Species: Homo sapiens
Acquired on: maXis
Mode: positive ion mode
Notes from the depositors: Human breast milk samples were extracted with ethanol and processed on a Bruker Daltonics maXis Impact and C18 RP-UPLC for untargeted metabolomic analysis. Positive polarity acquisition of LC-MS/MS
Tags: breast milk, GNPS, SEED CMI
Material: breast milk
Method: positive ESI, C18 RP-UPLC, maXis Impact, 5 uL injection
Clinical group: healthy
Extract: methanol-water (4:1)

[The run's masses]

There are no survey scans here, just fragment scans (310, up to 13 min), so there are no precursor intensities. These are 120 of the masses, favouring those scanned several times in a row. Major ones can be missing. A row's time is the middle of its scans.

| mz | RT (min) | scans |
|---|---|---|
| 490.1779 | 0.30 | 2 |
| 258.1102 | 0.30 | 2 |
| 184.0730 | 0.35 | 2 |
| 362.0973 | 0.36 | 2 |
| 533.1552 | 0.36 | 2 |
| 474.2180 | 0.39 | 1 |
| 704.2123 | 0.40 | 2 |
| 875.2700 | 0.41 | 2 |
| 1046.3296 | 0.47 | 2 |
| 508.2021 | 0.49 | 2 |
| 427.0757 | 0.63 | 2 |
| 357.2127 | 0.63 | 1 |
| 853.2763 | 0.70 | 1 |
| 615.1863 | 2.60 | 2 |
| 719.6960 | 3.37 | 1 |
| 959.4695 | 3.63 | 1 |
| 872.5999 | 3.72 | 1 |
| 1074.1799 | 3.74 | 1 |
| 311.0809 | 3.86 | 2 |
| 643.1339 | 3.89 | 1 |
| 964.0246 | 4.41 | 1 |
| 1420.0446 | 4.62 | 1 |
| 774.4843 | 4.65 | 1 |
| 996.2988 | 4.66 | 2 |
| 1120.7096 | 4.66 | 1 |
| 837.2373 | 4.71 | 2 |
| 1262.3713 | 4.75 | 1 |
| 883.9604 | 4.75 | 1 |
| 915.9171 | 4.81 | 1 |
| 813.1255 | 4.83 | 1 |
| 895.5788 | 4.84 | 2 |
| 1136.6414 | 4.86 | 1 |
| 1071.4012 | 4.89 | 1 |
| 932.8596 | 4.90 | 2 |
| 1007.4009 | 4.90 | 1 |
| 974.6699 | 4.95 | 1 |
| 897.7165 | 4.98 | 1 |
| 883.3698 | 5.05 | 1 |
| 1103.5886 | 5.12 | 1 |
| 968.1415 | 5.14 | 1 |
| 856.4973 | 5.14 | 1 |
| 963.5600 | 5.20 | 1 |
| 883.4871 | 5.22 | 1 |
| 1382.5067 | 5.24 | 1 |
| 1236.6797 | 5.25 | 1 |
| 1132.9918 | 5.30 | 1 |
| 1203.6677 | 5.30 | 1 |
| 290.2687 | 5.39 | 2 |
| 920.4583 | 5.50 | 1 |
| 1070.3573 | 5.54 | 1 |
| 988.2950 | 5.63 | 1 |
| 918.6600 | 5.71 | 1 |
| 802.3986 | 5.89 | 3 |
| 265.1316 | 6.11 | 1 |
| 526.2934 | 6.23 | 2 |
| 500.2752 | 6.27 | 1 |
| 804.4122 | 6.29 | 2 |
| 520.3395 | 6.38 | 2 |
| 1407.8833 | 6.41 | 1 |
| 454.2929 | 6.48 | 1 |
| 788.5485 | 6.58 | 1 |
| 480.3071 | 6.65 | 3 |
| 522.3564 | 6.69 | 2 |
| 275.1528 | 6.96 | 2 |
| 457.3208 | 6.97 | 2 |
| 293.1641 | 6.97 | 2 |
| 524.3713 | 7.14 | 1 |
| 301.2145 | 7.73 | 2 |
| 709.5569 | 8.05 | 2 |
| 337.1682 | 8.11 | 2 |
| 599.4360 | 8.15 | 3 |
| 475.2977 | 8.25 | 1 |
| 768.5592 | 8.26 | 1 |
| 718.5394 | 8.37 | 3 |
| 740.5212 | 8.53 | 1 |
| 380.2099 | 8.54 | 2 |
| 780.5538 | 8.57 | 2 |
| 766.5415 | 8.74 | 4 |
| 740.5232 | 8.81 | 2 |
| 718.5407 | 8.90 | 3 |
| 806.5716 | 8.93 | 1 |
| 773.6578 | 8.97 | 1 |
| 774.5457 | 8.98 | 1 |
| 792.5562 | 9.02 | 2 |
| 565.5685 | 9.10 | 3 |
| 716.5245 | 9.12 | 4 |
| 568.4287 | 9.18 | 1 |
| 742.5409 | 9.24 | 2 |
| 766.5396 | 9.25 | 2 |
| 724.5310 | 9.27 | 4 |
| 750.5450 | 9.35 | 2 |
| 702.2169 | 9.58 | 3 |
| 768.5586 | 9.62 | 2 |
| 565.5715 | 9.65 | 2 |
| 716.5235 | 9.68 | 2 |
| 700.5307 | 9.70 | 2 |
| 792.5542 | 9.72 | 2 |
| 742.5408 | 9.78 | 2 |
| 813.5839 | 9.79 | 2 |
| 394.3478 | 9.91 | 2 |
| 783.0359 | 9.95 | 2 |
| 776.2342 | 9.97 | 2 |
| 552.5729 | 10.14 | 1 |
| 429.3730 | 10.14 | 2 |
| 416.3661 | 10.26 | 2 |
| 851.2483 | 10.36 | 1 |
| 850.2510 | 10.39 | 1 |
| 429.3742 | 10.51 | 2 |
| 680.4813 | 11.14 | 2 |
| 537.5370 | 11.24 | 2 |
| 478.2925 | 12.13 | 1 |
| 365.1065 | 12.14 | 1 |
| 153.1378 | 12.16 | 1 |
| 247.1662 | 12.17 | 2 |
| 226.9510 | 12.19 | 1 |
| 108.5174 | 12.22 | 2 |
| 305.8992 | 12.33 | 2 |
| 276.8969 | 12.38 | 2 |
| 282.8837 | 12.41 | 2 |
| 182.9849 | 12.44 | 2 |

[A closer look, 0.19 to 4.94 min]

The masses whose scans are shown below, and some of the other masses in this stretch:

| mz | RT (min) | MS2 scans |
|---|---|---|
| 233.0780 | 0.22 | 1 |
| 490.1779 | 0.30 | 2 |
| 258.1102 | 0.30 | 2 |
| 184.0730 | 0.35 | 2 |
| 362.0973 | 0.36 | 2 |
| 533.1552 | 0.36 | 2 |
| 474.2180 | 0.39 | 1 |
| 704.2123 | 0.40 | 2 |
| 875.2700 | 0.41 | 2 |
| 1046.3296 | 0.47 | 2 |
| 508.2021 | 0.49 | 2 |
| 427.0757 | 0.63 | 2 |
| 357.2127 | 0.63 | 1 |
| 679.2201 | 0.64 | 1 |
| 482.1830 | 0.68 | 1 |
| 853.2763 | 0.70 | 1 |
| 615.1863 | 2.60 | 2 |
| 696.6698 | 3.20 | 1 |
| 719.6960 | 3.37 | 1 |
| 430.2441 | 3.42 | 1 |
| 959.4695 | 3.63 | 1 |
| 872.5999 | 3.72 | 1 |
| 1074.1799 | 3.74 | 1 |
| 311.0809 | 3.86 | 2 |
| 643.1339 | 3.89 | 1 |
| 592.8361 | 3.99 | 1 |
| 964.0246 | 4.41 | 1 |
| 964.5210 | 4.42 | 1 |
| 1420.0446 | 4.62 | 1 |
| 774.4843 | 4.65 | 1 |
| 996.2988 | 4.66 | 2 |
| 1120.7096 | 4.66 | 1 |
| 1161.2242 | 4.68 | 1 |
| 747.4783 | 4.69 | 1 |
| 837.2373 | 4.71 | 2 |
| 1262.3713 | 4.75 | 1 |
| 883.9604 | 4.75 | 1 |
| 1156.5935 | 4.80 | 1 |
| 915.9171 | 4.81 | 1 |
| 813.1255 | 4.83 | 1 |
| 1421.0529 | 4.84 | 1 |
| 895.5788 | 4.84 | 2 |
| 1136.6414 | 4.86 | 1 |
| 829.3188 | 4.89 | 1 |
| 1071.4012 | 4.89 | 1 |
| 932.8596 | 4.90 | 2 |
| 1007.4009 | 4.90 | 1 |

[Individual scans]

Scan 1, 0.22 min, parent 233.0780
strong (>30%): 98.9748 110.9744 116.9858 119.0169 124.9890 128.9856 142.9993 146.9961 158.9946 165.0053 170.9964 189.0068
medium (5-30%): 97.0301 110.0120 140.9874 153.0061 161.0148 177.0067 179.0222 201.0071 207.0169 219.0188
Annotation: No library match. Formula: undetermined.

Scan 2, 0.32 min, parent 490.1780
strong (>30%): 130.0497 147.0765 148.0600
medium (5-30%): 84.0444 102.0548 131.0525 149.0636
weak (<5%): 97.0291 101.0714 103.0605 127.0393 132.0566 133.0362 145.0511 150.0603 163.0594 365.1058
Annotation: Reads as magnesium adduct ion (MgC17H30N4O11+). Estimated probability 0.56.

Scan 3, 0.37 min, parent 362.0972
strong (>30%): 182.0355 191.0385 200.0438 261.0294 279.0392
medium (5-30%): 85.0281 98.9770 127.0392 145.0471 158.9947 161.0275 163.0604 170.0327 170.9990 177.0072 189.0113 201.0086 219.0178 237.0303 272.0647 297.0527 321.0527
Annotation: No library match. Formula: undetermined. Neutral losses: C6H10O5 to 200.0438. Small ions: 127.0392 C6H7O3+, 85.0281 C4H5O2+.

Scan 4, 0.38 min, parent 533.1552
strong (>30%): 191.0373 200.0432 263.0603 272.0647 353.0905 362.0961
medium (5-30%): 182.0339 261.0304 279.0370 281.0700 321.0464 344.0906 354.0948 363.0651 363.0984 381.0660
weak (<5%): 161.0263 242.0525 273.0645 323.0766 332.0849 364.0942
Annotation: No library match. Candidate ion formulas, none certain: C20H29N4O11S+, score 0.15. Neutral losses: C6H12O6 to 353.0905.

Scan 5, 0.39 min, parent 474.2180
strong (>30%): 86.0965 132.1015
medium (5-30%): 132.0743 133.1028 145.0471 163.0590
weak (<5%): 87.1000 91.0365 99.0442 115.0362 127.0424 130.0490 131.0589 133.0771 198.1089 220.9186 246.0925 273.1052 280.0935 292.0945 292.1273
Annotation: Tentative composition C18H36NO13+. This ion alone may not settle the call. Estimated probability 0.67.
Annotated peaks: 86.0965 = C5H12N+; 132.1015 = C6H14NO2+

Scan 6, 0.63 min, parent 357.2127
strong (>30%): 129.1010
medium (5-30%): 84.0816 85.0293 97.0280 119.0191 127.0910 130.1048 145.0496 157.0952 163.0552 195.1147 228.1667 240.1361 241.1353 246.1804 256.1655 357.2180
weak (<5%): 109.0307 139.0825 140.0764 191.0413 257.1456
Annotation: Tentative composition C16H29N4O5+. This scan alone may not settle the call.

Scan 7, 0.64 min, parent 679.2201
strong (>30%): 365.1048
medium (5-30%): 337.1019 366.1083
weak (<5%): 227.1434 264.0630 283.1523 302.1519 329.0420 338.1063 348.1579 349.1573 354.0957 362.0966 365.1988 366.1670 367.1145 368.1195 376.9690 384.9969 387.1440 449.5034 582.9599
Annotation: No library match. Candidate ion formulas, none certain: C27H39N2O18+, score 0.39.

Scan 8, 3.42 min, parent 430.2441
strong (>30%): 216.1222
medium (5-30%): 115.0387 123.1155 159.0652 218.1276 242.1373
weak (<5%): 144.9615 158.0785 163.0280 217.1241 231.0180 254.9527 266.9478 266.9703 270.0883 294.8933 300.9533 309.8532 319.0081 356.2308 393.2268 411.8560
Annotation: Tentative composition C21H36NO8+. This scan alone may not settle the call. Estimated probability 0.80.
Annotated peaks: 115.0387 = C5H7O3+; 159.0652 = C7H11O4+; 216.1222 = C10H18NO4+; 242.1373 = C12H20NO4+ loss of C9H16O4

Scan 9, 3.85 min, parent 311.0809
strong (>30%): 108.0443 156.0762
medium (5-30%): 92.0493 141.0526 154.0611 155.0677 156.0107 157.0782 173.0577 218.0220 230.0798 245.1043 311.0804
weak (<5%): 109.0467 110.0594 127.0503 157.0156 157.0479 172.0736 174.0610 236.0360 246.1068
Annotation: Likely Sulfadimethoxine, COc1cc(NS(=O)(=O)c2ccc(N)cc2)nc(OC)n1 (C12H14N4O4S, [M+H]+). Estimated probability 0.78. Class: Benzene and substituted derivatives.
Annotated peaks: 92.0493 = C6H6N+ (piece *c1ccc(N)cc1); 108.0443 = C6H6NO+; 127.0503 = C5H7N2O2+ loss of C7H8N2O2S; 154.0611 = C6H8N3O2+ (piece *Nc1cc(OC)nc(OC)n1); 156.0107 = C6H6NO2S+ (piece *S(=O)(=O)c1ccc(N)cc1); 156.0762 = C6H10N3O2+ (piece *Nc1cc(OC)nc(OC)n1); 173.0577 = C9H7N3O+•; 218.0220 = C6H8N3O4S+ (piece *S(=O)(=O)Nc1cc(OC)nc(OC)n1); 245.1043 = C12H13N4O2+ loss of H2O2S; 311.0804 = precursor
Possible structures for C12H14N4O4S [M+H]+ (probability): Sulfadimethoxine, COc1cc(NS(=O)(=O)c2ccc(N)cc2)nc(OC)n1: 0.78; sulphamoprine, COc1cc(OC)nc(NS(=O)(=O)c2ccc(N)cc2)n1: 0.09; Sulfadoxine, COc1ncnc(NS(=O)(=O)c2ccc(N)cc2)c1OC: 0.05; something else: 0.08

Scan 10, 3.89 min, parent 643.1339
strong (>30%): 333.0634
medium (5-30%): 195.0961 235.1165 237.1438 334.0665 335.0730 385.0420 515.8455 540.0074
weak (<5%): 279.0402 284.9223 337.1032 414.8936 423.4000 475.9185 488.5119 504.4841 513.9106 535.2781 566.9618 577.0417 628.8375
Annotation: The ion is C24H28N8NaO8S2+. This scan alone may not settle the call. Estimated probability 0.95.

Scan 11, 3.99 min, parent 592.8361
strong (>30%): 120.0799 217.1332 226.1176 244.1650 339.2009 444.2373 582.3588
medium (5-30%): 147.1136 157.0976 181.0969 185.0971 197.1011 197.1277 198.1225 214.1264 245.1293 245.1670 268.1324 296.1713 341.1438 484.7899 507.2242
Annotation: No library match. Formula: undetermined. Small ions: 120.0799 C8H10N+. Often a marker: 120.0799 (phenylalanine immonium); isomers are possible.

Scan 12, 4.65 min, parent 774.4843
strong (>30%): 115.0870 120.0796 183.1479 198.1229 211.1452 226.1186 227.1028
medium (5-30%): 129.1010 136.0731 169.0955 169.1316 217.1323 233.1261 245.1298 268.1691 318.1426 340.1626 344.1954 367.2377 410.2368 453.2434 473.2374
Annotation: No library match. Formula: undetermined. Small ions: 115.0870 C5H11N2O+.

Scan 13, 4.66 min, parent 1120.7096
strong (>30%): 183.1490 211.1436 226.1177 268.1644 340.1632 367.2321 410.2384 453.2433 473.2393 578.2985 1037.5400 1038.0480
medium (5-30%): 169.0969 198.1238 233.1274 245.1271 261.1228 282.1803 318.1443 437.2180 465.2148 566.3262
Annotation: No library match. Formula: undetermined.

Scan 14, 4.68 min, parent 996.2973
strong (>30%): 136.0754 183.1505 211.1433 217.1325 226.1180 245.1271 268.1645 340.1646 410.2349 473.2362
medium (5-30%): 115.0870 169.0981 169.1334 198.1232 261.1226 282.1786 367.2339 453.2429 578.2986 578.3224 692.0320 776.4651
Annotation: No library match. Formula: undetermined. Small ions: 115.0870 C5H11N2O+.

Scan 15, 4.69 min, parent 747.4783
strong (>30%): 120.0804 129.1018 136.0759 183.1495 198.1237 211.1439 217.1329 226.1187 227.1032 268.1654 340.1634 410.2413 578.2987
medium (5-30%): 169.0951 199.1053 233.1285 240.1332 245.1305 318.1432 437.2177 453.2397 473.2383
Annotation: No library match. Formula: undetermined. Small ions: 136.0759 C8H10NO+, 120.0804 C8H10N+. Often a marker: 136.0759 (tyrosine immonium), 120.0804 (phenylalanine immonium); isomers are possible.

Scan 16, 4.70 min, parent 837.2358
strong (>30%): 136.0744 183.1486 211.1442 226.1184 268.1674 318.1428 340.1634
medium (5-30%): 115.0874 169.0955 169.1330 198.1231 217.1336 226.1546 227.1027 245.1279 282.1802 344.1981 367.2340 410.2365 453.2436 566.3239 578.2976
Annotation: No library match. Formula: undetermined. Small ions: 115.0874 C5H11N2O+.

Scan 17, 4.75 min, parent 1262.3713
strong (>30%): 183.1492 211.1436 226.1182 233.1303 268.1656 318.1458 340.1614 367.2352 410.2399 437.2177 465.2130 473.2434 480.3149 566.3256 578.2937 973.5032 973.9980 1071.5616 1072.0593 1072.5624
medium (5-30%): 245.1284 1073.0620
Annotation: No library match. Formula: undetermined.

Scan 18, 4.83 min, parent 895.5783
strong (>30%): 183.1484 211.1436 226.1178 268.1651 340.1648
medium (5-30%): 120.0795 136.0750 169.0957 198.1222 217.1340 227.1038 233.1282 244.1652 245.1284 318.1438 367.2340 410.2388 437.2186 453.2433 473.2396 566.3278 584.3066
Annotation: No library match. Formula: undetermined.

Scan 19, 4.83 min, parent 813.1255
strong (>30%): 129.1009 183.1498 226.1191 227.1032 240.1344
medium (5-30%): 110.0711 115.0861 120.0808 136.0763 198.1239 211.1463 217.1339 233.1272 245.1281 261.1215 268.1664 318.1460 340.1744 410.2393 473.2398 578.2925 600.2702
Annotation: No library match. Formula: undetermined. Small ions: 136.0763 C8H10NO+, 120.0808 C8H10N+, 115.0861 C5H11N2O+, 110.0711 C5H8N3+. Often a marker: 136.0763 (tyrosine immonium), 120.0808 (phenylalanine immonium), 110.0711 (histidine immonium); isomers are possible.

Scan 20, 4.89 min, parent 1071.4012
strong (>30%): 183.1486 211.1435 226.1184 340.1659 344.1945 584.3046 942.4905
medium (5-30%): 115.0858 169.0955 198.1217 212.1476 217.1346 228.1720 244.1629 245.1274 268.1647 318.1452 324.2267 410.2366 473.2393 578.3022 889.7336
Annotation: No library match. Formula: undetermined. Small ions: 115.0858 C5H11N2O+.

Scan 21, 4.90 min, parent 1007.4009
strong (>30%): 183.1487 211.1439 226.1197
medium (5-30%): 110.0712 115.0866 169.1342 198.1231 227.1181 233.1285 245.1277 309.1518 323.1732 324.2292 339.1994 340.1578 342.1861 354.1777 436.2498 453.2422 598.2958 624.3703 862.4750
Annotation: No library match. Formula: undetermined. Small ions: 169.1342 C9H17N2O+, 115.0866 C5H11N2O+, 110.0712 C5H8N3+. Often a marker: 110.0712 (histidine immonium); isomers are possible.

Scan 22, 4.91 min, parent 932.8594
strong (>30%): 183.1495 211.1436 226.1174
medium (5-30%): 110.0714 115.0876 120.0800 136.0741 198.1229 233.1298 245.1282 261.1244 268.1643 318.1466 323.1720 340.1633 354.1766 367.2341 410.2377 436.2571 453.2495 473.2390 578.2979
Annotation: Tentative composition C59H114NO6+. This scan alone may not settle the call. Some main peaks are unassigned, so the spectrum may be mixed.

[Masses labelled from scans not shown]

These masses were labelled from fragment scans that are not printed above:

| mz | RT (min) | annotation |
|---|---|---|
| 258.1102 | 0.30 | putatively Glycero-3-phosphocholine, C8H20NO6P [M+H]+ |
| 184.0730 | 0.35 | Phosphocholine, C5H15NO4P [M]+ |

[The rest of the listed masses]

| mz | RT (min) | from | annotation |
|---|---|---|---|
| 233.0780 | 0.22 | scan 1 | unknown |
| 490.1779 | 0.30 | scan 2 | probably a magnesium adduct ion |
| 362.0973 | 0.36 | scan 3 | unknown |
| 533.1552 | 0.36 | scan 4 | unknown |
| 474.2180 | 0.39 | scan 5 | tentatively C18H36NO13+ |
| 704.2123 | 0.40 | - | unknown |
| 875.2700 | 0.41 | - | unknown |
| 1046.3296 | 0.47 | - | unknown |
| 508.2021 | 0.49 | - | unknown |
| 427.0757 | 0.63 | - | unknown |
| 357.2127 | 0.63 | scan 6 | tentatively C16H29N4O5+ |
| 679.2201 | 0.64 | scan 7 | unknown |
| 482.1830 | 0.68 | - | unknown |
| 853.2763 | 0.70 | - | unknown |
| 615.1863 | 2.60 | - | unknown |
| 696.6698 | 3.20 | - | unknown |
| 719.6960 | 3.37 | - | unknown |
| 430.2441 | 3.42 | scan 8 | tentatively C21H36NO8+ |
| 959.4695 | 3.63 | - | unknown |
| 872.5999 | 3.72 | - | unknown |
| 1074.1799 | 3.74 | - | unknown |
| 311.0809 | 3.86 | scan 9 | likely Sulfadimethoxine, C12H14N4O4S [M+H]+, often an added standard |
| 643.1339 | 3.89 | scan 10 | probably C24H28N8NaO8S2+ |
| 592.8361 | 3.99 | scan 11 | unknown |
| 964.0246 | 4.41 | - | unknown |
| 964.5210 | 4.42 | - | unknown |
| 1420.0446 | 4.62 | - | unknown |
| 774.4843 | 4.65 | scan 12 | unknown |
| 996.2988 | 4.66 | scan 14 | unknown |
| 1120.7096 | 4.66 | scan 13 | unknown |
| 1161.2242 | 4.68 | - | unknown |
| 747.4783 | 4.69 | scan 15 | unknown |
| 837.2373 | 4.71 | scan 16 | unknown |
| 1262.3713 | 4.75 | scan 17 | unknown |
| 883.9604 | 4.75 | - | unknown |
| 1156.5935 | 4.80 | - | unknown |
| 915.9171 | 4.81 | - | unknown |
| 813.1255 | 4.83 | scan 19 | unknown |
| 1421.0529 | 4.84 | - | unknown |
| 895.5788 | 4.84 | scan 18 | unknown |
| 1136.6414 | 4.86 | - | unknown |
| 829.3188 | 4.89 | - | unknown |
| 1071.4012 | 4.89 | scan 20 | unknown |
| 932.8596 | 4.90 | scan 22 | tentatively C59H114NO6+ (the spectrum may be mixed) |
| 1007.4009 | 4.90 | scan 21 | unknown |